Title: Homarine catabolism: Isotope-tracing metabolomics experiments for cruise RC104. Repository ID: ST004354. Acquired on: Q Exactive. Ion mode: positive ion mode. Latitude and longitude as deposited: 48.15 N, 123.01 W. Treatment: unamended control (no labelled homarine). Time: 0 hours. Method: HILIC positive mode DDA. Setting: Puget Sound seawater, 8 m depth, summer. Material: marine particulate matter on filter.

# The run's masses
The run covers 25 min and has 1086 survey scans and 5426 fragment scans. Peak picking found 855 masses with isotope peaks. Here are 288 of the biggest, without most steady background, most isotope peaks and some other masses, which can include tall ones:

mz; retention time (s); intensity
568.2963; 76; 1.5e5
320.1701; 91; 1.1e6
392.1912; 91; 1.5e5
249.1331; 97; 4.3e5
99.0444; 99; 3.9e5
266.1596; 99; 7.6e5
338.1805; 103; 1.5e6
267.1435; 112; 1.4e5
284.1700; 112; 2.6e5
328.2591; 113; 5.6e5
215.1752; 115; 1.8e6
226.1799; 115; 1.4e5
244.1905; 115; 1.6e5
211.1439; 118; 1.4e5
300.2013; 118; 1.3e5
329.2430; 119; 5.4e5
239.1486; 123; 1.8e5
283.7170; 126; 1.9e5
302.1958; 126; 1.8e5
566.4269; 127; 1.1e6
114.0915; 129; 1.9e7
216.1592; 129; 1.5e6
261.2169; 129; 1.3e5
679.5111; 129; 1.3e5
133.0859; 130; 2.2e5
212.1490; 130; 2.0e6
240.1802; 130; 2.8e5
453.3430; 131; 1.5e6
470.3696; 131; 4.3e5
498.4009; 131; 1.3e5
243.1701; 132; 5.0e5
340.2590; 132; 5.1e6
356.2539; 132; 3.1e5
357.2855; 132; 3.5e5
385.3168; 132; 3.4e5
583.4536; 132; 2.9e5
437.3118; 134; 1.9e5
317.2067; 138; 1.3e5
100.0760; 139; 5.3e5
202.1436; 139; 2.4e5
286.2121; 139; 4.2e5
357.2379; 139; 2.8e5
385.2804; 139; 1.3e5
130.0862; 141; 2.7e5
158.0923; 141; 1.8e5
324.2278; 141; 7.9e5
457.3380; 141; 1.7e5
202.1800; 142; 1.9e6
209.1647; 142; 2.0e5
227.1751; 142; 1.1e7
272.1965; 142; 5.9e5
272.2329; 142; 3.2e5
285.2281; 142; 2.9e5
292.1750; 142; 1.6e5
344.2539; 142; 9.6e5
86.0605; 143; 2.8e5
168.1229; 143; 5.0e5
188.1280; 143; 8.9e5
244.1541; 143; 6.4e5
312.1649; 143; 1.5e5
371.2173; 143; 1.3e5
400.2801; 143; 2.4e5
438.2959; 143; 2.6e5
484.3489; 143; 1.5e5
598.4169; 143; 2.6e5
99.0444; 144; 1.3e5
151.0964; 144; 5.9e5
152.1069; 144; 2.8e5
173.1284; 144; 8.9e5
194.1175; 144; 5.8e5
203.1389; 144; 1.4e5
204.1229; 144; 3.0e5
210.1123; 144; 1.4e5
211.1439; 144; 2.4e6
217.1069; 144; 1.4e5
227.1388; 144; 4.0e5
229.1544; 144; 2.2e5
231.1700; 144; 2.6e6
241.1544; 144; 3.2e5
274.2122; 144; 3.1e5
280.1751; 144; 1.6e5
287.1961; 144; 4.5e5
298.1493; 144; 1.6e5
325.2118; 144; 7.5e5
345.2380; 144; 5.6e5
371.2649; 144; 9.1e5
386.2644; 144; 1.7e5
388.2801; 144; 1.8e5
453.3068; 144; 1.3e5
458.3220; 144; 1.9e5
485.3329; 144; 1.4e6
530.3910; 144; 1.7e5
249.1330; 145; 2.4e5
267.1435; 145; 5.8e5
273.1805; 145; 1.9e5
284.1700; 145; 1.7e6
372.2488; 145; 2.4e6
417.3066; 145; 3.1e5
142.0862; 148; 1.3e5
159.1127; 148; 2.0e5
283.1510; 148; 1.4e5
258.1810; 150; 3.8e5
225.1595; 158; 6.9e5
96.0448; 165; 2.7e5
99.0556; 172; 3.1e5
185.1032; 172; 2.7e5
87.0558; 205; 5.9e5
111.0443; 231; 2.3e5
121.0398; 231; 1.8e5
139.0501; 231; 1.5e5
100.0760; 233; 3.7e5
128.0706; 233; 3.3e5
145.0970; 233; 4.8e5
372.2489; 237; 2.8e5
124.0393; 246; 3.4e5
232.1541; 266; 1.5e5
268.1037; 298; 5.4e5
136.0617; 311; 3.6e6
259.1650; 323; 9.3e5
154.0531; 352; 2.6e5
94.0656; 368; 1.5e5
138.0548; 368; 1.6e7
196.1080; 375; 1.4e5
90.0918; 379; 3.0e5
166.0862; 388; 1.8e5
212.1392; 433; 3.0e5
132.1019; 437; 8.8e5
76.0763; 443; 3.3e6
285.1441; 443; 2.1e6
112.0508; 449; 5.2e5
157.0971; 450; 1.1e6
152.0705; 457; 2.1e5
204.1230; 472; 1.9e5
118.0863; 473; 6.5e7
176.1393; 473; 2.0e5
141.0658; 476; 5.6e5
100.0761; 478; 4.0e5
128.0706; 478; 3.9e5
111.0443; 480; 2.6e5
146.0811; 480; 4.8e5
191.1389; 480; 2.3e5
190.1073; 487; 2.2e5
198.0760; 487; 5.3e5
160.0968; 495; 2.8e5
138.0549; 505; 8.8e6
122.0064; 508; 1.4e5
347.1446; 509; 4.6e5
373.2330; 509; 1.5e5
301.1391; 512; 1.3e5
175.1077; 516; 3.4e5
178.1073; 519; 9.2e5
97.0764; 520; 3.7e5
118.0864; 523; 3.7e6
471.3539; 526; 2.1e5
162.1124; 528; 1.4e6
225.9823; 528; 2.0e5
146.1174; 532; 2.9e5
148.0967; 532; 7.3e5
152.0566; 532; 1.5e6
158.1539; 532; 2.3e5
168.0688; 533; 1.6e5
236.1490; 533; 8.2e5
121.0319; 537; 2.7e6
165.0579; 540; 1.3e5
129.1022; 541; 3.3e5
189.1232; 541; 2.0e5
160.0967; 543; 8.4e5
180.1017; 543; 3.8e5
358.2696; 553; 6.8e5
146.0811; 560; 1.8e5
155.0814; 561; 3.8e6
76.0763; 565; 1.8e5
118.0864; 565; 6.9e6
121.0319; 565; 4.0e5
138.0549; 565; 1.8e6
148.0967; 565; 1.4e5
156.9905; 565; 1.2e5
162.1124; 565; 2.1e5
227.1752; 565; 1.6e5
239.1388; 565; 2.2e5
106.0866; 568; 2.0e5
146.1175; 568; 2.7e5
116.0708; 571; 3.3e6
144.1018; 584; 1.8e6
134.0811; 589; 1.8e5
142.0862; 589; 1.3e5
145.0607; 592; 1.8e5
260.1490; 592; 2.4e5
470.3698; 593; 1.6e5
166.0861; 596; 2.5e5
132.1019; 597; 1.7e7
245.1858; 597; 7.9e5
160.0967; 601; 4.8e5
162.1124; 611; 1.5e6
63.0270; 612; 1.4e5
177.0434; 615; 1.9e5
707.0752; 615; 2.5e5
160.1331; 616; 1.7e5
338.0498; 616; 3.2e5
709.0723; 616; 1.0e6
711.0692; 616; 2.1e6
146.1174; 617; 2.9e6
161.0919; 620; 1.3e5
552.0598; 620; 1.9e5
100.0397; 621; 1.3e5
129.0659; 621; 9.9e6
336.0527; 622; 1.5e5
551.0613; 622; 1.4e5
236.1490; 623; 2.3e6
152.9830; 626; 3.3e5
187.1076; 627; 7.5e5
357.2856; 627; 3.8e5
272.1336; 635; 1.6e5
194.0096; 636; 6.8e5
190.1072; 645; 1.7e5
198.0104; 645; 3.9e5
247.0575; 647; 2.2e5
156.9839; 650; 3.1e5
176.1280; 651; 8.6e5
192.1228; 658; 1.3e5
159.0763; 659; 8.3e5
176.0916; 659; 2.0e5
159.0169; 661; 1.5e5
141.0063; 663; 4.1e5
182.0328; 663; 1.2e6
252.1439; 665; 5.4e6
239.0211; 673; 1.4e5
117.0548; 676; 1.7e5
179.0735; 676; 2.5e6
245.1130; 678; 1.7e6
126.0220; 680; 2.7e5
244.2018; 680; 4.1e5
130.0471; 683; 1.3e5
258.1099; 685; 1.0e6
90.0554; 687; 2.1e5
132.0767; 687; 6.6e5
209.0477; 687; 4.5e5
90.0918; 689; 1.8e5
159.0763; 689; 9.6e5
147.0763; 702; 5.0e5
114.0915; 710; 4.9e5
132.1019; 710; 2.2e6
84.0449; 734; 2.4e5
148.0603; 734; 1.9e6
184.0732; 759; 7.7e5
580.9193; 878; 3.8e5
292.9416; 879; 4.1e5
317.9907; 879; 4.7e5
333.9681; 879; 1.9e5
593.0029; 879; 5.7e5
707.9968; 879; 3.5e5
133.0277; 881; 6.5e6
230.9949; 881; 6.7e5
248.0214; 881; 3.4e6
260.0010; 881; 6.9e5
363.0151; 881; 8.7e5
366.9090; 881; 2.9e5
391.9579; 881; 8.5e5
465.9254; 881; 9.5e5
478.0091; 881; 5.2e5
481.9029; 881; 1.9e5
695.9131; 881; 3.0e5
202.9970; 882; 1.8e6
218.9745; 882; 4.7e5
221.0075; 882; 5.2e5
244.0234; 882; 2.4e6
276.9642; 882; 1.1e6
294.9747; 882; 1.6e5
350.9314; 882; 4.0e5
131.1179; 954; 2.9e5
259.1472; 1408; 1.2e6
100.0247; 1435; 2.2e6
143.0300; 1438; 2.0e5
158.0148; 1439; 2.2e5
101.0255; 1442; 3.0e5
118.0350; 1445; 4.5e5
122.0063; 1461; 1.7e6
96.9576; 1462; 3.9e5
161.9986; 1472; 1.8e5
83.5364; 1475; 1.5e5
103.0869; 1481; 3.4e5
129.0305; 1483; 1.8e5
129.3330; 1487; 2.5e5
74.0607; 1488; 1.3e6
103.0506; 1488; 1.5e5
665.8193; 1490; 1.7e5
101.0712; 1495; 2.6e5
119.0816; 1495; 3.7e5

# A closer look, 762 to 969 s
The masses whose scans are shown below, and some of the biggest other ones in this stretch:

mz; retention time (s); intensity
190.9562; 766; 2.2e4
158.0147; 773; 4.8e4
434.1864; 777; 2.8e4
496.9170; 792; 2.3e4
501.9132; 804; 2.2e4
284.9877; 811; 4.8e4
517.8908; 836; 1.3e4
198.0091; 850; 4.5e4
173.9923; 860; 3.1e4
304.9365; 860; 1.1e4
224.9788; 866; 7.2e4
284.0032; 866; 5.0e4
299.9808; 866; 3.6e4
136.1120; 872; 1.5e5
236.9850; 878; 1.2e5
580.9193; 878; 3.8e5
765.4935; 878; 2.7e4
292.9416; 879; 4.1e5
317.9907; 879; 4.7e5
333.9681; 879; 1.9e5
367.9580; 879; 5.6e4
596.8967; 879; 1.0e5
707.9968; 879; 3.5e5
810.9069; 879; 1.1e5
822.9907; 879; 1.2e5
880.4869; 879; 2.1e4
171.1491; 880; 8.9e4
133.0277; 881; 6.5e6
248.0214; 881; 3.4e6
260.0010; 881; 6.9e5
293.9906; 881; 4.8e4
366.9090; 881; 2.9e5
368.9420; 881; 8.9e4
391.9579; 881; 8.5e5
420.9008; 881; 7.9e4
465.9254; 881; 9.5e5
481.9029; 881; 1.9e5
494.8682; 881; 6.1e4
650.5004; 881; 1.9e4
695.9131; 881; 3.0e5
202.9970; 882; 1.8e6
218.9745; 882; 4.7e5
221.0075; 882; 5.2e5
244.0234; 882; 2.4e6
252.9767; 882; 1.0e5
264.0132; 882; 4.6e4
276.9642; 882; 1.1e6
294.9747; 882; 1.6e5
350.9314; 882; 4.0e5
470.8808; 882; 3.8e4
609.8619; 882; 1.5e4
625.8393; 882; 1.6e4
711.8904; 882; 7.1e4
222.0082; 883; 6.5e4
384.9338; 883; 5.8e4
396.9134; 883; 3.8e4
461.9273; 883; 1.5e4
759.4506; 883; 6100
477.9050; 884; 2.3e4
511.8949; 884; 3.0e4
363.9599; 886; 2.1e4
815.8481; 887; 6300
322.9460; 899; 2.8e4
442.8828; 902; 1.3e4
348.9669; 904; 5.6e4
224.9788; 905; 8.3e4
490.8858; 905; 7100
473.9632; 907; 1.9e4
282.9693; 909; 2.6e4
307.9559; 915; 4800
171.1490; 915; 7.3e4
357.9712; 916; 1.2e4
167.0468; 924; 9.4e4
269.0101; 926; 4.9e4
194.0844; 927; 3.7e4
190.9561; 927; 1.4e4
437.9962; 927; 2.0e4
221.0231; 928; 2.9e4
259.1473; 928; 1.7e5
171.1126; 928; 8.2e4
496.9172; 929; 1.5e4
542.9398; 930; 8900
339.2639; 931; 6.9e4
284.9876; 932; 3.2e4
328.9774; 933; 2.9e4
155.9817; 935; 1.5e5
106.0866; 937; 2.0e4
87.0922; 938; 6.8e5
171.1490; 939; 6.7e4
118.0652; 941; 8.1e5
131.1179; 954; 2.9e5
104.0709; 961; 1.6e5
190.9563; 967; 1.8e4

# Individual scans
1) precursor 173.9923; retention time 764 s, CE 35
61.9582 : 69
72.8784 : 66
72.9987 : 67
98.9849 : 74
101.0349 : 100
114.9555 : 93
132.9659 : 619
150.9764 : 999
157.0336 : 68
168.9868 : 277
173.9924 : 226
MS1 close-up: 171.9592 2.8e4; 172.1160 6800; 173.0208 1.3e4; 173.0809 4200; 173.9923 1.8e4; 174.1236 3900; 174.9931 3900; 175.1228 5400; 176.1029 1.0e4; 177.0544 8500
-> Likely inorganic or metal-containing ion.

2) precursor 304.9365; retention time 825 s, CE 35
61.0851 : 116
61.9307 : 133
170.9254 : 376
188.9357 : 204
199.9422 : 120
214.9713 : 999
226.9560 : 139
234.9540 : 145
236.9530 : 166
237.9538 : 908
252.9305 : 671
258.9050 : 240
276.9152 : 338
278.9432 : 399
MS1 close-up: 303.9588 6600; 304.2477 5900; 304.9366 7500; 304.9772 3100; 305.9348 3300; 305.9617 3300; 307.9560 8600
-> Likely inorganic or metal-containing ion.

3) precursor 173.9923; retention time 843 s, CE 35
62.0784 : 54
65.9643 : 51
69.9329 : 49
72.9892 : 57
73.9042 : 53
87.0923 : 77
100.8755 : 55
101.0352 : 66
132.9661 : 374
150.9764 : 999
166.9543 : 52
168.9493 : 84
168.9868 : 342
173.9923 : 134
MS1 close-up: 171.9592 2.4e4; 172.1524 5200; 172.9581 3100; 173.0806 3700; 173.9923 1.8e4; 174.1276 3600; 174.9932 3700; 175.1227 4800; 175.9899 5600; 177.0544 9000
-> Likely inorganic or metal-containing ion.

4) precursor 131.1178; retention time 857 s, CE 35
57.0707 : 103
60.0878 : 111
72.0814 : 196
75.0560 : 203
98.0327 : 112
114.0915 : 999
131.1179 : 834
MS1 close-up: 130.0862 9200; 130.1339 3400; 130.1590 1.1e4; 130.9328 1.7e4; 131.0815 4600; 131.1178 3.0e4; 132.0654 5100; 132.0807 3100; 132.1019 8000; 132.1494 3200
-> Ion C6H15N2O+, likely [M+H]+ of C6H14N2O; structure open.
Assigned peaks:
- 131.1179 precursor
- 114.0915 C6H12NO+ (NH3 lost)
- 75.0560 C2H7N2O+ (C4H8 lost)
- 72.0814 C4H10N+ (C2H5NO lost)
- 57.0707 C4H9+ (C2H6N2O lost)
Ranked candidates for C6H14N2O [M+H]+:
- 35% N-acetylputrescine, CC(=O)NCCCCN
- 65% other

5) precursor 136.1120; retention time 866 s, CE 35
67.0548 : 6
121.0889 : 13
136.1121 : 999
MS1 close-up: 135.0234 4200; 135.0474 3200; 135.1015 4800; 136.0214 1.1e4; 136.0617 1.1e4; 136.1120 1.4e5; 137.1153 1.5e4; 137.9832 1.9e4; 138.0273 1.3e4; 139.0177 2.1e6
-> The ion is C9H14N+.
Assigned peaks:
- 136.1121 precursor
- 121.0889 C8H11N+•
- 67.0548 C5H7+ (C4H7N lost)

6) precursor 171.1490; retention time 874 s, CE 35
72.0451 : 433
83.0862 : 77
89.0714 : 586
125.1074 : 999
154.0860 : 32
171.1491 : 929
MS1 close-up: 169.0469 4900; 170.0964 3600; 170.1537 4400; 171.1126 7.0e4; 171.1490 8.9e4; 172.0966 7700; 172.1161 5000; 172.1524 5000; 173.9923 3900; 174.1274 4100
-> Ion C9H19N2O+, likely [M+H]+ of C9H18N2O; structure open.
Assigned peaks:
- 171.1491 precursor
- 125.1074 C7H13N2+ (C2H6O lost)
- 89.0714 C3H9N2O+ (C6H10 lost)
- 83.0862 C6H11+ (C3H8N2O lost)
- 72.0451 C3H6NO+ (C6H13N lost)

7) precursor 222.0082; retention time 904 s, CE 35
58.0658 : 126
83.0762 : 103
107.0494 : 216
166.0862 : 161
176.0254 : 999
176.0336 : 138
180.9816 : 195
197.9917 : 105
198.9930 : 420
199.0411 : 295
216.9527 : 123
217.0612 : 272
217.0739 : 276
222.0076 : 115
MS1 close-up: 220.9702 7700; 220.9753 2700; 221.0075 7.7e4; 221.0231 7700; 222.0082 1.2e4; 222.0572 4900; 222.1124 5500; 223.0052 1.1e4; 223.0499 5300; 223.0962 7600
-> No confident formula. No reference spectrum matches.

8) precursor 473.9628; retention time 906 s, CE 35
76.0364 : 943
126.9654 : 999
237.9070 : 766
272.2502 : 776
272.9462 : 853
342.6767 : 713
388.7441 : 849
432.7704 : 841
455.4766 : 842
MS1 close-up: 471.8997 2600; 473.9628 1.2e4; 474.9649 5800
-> Likely inorganic or metal-containing ion.

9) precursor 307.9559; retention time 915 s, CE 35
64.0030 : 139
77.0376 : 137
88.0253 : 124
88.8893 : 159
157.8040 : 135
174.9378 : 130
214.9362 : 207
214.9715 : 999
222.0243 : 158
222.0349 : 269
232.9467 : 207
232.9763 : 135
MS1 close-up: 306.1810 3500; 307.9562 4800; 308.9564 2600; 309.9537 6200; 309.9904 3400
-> Likely inorganic or metal-containing ion.

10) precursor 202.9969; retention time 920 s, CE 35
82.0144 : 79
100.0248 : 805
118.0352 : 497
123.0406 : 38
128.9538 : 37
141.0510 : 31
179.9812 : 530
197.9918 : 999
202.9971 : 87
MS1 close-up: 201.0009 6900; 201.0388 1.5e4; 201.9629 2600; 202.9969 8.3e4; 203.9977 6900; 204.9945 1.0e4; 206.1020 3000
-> Reads as magnesium adduct ion (MgC4H7N2O4S+).

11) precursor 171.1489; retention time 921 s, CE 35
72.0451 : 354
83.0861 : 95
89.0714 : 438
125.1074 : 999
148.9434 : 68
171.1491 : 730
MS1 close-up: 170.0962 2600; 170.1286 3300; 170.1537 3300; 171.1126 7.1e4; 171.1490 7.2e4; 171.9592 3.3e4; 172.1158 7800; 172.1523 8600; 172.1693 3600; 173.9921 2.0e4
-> Best ion formula, uncertain: C9H19N2O+. This spectrum alone may not be enough to confirm it. The spectrum may be mixed.
Assigned peaks:
- 171.1491 precursor
- 125.1074 C7H13N2+ (C2H6O lost)
- 89.0714 C3H9N2O+ (C6H10 lost)
- 83.0861 C6H11+ (C3H8N2O lost)
- 72.0451 C3H6NO+ (C6H13N lost)
Ranked candidates for C9H18N2O [M+H]+:
- 11% 3-Cyclohexyl-1,1-dimethylurea, CN(C)C(=O)NC1CCCCC1
- 89% other

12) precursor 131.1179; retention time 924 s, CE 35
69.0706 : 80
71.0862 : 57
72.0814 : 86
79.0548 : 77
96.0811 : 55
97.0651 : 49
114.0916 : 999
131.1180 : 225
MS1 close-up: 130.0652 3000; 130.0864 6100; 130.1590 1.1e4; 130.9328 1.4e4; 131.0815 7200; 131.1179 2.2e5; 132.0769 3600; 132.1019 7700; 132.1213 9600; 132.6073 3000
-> [M+H]+ of C6H14N2O; best candidate, uncertain: epsilon-aminocaproamide, NCCCCCC(N)=O.
Assigned peaks:
- 131.1180 precursor
- 114.0916 C6H12NO+ (NH3 lost)
- 96.0811 C6H10N+ (H2O + NH3 lost)
- 72.0814 C4H10N+ (C2H5NO lost)
- 71.0862 C5H11+ (CH4N2O lost)
- 69.0706 C5H9+ (CH6N2O lost)
Ranked candidates for C6H14N2O [M+H]+:
- 56% epsilon-aminocaproamide, NCCCCCC(N)=O
- 44% other

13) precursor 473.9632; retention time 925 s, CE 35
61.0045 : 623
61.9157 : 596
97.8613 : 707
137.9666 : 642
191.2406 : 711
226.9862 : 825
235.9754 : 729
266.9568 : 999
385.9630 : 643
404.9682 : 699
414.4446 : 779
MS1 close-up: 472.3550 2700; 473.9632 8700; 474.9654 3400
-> Likely inorganic or metal-containing ion.

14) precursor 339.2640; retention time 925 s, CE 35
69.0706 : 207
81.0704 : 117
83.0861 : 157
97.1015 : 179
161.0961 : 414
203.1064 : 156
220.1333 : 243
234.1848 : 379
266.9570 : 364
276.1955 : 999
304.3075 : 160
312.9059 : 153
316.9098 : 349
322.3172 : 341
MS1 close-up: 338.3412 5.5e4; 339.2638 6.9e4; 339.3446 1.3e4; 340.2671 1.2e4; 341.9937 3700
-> Best ion formula, uncertain: C19H35N2O3+.

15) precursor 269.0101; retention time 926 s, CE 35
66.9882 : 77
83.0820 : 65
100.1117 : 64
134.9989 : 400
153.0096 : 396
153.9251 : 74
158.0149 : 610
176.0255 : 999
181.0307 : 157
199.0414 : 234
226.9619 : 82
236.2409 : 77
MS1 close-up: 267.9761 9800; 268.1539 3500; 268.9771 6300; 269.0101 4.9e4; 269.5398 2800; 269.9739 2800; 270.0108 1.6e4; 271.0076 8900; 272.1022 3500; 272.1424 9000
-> Likely metal adduct ion.

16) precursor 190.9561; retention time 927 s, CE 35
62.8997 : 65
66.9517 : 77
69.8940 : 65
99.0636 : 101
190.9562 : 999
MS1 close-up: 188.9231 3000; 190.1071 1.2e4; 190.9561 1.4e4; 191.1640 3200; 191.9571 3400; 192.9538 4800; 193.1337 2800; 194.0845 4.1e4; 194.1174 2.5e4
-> Likely inorganic or metal-containing ion.

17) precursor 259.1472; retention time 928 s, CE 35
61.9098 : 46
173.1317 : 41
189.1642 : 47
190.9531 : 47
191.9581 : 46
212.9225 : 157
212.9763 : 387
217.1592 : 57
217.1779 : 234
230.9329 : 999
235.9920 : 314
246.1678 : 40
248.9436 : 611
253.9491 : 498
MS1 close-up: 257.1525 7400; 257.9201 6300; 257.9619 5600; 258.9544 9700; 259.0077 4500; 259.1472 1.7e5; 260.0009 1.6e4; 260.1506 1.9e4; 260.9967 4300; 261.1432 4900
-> Likely inorganic or metal-containing ion.

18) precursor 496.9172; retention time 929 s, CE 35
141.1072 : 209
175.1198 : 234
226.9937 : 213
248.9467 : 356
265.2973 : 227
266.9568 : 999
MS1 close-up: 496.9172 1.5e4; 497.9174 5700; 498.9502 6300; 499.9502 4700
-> Likely inorganic or metal-containing ion. This scan alone may not settle the call.

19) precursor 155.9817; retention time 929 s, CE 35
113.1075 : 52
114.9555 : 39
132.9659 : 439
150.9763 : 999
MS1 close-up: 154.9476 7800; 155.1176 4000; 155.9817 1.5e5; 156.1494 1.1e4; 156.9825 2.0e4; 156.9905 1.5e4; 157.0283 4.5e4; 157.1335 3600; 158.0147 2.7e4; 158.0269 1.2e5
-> Likely inorganic or metal-containing ion.

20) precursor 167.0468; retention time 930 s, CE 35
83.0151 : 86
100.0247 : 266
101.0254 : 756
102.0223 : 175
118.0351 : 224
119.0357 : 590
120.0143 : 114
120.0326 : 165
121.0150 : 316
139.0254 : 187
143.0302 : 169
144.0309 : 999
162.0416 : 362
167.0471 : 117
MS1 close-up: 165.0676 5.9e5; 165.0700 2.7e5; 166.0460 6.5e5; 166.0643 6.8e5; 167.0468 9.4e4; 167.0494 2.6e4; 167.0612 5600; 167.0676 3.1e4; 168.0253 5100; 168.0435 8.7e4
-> No confident formula. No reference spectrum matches.

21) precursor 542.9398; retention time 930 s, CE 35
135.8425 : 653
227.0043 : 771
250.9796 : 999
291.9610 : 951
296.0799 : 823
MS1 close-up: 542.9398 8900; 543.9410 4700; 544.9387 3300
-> Likely inorganic or metal-containing ion.

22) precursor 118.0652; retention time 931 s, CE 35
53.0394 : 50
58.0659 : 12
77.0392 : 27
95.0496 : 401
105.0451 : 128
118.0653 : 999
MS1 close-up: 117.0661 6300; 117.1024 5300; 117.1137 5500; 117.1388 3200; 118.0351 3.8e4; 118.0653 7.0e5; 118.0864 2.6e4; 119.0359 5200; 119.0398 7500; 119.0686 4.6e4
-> Best ion formula, uncertain: C8H8N+.

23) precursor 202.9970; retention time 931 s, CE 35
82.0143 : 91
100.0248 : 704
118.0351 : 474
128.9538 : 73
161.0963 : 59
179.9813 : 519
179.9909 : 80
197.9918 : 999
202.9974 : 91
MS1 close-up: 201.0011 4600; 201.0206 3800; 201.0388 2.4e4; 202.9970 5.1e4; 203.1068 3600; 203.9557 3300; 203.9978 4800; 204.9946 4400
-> Reads as magnesium adduct ion (MgC4H7N2O4S+).

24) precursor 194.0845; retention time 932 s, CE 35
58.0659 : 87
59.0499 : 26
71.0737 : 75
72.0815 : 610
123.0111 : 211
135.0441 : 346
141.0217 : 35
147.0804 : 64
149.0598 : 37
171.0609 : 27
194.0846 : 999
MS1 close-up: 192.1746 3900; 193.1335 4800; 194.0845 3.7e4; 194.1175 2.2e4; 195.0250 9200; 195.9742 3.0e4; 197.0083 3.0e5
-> Best ion formula, uncertain: C7H16NO3S+.
Assigned peaks:
- 194.0846 precursor
- 123.0111 C3H7O3S+ (C4H9N lost)
- 72.0815 C4H10N+
- 59.0499 C3H7O+
- 58.0659 C3H8N+

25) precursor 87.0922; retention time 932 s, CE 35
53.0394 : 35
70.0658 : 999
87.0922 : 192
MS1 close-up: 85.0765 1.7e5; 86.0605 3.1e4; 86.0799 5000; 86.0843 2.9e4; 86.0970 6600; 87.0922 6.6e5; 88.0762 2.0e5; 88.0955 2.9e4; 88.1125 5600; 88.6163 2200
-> Ion C4H11N2+, likely [M+H]+ of C4H10N2; structure open.
Assigned peaks:
- 87.0922 precursor
- 70.0658 C4H8N+ (NH3 lost)
Ranked candidates for C4H10N2 [M+H]+:
- 11% 2-methylprop-1-ene-1,1-diamine, CC(C)=C(N)N
- 4% 1-imino-2-methylpropan-2-amine, CC(C)(N)C=N
- 4% but-3-ene-1,1-diamine, C=CCC(N)N
- 4% 2-(methylideneamino)propan-2-amine, C=NC(C)(C)N
- 3% pyrrolidin-3-amine, NC1CCNC1
- 74% other

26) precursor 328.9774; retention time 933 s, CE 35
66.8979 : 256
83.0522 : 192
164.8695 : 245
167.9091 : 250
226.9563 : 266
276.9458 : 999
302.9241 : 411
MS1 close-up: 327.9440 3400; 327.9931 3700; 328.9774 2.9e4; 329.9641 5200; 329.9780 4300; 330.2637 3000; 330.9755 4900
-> Likely inorganic or metal-containing ion.

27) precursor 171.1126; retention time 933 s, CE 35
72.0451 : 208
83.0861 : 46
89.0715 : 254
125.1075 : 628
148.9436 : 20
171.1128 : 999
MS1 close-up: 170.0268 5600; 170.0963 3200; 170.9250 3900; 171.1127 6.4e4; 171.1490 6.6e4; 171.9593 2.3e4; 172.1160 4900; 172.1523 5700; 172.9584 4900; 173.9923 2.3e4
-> Ion C8H15N2O2+, likely [M+H]+ of C8H14N2O2; structure open. Class: Carboxylic acids and derivatives. The spectrum may be mixed.
Assigned peaks:
- 171.1128 precursor
- 125.1075 C7H13N2+ (CH2O2 lost)
- 89.0715 C3H9N2O+ (C5H6O lost)
- 83.0861 C6H11+ (C2H4N2O2 lost)
- 72.0451 C3H6NO+ (C5H9NO lost)

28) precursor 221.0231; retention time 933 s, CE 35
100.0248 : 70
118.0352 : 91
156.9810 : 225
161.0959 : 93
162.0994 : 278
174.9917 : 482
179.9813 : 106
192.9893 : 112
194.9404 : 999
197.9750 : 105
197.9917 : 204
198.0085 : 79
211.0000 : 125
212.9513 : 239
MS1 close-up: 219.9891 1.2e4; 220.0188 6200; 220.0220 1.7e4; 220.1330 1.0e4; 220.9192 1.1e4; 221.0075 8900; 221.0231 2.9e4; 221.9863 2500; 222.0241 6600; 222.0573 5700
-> Likely inorganic or metal-containing ion.

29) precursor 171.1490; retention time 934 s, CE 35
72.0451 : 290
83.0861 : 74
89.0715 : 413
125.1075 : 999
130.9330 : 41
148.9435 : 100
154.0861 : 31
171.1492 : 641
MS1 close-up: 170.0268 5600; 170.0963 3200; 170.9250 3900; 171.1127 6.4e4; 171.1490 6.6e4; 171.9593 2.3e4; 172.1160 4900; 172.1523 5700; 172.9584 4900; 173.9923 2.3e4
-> Ion C9H19N2O+, likely [M+H]+ of C9H18N2O; structure open. The spectrum may be mixed.
Assigned peaks:
- 171.1492 precursor
- 125.1075 C7H13N2+ (C2H6O lost)
- 89.0715 C3H9N2O+ (C6H10 lost)
- 83.0861 C6H11+ (C3H8N2O lost)
- 72.0451 C3H6NO+ (C6H13N lost)

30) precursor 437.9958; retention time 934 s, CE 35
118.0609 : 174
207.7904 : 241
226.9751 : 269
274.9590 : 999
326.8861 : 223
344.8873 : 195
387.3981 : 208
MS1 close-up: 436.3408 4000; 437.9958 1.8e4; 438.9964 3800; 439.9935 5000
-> Likely inorganic or metal-containing ion.

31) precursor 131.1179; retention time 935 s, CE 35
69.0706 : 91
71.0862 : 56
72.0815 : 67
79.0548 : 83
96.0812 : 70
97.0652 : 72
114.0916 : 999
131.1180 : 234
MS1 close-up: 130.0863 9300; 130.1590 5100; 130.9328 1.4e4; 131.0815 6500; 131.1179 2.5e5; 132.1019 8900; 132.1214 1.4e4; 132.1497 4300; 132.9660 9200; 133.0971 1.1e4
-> [M+H]+ of C6H14N2O; best candidate, uncertain: epsilon-aminocaproamide, NCCCCCC(N)=O.
Assigned peaks:
- 131.1180 precursor
- 114.0916 C6H12NO+ (NH3 lost)
- 96.0812 C6H10N+ (H2O + NH3 lost)
- 72.0815 C4H10N+ (C2H5NO lost)
- 71.0862 C5H11+ (CH4N2O lost)
- 69.0706 C5H9+ (CH6N2O lost)
Ranked candidates for C6H14N2O [M+H]+:
- 56% epsilon-aminocaproamide, NCCCCCC(N)=O
- 44% other

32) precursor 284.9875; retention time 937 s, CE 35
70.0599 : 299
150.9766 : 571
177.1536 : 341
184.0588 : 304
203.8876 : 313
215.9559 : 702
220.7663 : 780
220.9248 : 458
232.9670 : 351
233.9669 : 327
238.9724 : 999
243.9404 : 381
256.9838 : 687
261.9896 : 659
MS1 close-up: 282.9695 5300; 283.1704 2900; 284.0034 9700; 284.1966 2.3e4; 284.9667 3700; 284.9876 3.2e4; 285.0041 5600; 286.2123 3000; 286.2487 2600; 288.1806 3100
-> Likely inorganic or metal-containing ion.

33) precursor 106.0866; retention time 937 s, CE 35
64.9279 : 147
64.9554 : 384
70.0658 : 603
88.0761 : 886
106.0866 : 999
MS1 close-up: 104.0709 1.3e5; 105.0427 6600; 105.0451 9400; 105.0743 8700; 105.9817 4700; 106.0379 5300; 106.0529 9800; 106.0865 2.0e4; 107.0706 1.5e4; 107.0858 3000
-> C4H11NO2, seen as [M+H]+; assigned to Diethanolamine, OCCNCCO. Class: Organonitrogen compounds.
Assigned peaks:
- 106.0866 precursor
- 88.0761 C4H10NO+ (H2O lost)
- 70.0658 C4H8N+ (2 H2O lost)
Ranked candidates for C4H11NO2 [M+H]+:
- 96% Diethanolamine, OCCNCCO
- 4% other

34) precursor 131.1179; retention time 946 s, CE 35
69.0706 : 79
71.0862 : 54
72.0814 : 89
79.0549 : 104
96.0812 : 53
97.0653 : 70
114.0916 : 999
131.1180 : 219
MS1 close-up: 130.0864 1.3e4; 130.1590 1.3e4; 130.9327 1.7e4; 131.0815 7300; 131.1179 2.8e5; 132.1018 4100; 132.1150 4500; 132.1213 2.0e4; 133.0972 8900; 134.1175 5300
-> [M+H]+ of C6H14N2O; best candidate, uncertain: epsilon-aminocaproamide, NCCCCCC(N)=O.
Assigned peaks:
- 131.1180 precursor
- 114.0916 C6H12NO+ (NH3 lost)
- 96.0812 C6H10N+ (H2O + NH3 lost)
- 72.0814 C4H10N+ (C2H5NO lost)
- 71.0862 C5H11+ (CH4N2O lost)
- 69.0706 C5H9+ (CH6N2O lost)
Ranked candidates for C6H14N2O [M+H]+:
- 56% epsilon-aminocaproamide, NCCCCCC(N)=O
- 44% other

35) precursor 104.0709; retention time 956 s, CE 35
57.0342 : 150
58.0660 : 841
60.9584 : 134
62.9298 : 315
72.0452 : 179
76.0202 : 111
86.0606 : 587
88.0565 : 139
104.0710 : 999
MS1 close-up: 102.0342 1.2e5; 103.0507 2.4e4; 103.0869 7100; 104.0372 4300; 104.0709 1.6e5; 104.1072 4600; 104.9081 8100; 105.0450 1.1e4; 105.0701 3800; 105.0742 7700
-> Ion C4H10NO2+, likely [M+H]+ of C4H9NO2; structure open. Class: Carboxylic acids and derivatives.
Assigned peaks:
- 104.0710 precursor
- 86.0606 C4H8NO+ (H2O lost)
- 72.0452 C3H6NO+ (CH4O lost)
- 58.0660 C3H8N+ (CH2O2 lost)
- 57.0342 C3H5O+ (CH5NO lost)
Ranked candidates for C4H9NO2 [M+H]+:
- 45% 3-aminoisobutanoic acid, CC(CN)C(=O)O
- 55% other

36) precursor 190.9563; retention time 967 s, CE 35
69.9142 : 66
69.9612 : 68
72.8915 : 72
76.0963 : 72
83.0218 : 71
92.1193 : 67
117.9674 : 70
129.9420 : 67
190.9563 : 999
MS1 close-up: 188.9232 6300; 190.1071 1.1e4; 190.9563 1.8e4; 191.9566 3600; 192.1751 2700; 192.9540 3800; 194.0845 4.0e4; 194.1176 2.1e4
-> Likely inorganic or metal-containing ion.

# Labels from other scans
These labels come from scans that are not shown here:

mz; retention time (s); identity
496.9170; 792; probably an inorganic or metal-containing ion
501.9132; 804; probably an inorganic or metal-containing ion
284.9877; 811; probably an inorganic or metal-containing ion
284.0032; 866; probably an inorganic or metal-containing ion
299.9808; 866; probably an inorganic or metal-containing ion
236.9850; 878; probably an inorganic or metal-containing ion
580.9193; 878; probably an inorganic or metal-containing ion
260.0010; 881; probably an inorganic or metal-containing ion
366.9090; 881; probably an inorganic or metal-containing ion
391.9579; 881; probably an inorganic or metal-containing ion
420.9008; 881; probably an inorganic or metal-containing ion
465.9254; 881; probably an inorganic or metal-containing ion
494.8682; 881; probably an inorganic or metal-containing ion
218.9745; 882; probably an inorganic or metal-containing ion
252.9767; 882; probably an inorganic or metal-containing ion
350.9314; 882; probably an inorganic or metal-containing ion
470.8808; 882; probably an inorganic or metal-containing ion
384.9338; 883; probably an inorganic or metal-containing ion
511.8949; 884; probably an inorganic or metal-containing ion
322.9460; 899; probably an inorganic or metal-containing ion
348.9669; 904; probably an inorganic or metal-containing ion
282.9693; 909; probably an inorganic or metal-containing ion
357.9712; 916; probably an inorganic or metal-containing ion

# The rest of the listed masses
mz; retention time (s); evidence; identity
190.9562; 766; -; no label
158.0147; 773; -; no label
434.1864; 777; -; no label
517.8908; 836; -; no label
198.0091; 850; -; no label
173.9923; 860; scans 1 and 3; probably an inorganic or metal-containing ion
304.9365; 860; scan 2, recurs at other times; probably an inorganic or metal-containing ion (perhaps background, or a peak's tail)
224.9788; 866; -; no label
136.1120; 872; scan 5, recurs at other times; C9H14N+ (perhaps background, or a peak's tail)
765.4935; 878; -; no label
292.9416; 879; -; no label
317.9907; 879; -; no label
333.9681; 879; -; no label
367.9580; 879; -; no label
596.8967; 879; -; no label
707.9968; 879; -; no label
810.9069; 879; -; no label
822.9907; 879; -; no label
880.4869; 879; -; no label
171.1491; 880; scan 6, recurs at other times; probably C9H18N2O [M+H]+ (perhaps background, or a peak's tail)
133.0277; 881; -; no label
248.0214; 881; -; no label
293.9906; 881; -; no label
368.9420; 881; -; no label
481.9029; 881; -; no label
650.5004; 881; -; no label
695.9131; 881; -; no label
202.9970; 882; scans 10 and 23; probably a magnesium adduct ion
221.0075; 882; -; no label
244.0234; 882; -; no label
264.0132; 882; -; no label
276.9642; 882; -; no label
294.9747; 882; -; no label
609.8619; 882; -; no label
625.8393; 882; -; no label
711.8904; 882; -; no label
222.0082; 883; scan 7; no label
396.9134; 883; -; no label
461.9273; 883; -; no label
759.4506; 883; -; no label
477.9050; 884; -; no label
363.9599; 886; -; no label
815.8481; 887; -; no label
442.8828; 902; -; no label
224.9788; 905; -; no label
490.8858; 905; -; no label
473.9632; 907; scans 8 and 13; probably an inorganic or metal-containing ion
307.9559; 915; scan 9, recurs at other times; probably an inorganic or metal-containing ion (perhaps background, or a peak's tail)
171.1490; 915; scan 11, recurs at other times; tentatively C9H19N2O+ (the spectrum may be mixed) (perhaps background, or a peak's tail)
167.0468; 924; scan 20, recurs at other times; no label (perhaps background, or a peak's tail)
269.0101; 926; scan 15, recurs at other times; probably a metal adduct ion (perhaps background, or a peak's tail)
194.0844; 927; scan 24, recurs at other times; tentatively C7H16NO3S+ (perhaps background, or a peak's tail)
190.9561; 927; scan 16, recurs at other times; probably an inorganic or metal-containing ion (perhaps background, or a peak's tail)
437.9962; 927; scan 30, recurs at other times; probably an inorganic or metal-containing ion (perhaps background, or a peak's tail)
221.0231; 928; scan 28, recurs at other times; probably an inorganic or metal-containing ion (perhaps background, or a peak's tail)
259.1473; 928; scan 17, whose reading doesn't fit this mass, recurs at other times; no label (perhaps background, or a peak's tail)
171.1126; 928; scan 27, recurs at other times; probably C8H14N2O2 [M+H]+ (the spectrum may be mixed) (perhaps background, or a peak's tail)
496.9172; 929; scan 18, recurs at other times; probably an inorganic or metal-containing ion (perhaps background, or a peak's tail)
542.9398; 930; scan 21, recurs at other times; probably an inorganic or metal-containing ion (perhaps background, or a peak's tail)
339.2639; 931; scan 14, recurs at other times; tentatively C19H35N2O3+ (perhaps background, or a peak's tail)
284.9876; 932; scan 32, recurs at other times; probably an inorganic or metal-containing ion (perhaps background, or a peak's tail)
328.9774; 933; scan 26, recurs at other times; probably an inorganic or metal-containing ion (perhaps background, or a peak's tail)
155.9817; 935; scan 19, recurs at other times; probably an inorganic or metal-containing ion (perhaps background, or a peak's tail)
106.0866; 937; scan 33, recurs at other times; Diethanolamine, C4H11NO2 [M+H]+, usually a lab contaminant (perhaps background, or a peak's tail)
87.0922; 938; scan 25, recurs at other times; probably C4H10N2 [M+H]+ (perhaps background, or a peak's tail)
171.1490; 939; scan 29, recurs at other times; probably C9H18N2O [M+H]+ (the spectrum may be mixed) (perhaps background, or a peak's tail)
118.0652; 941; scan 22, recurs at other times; tentatively C8H8N+ (perhaps background, or a peak's tail)
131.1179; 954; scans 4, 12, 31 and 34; tentatively epsilon-aminocaproamide, C6H14N2O [M+H]+
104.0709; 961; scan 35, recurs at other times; probably C4H9NO2 [M+H]+ (perhaps background, or a peak's tail)
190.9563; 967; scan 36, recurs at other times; probably an inorganic or metal-containing ion (perhaps background, or a peak's tail)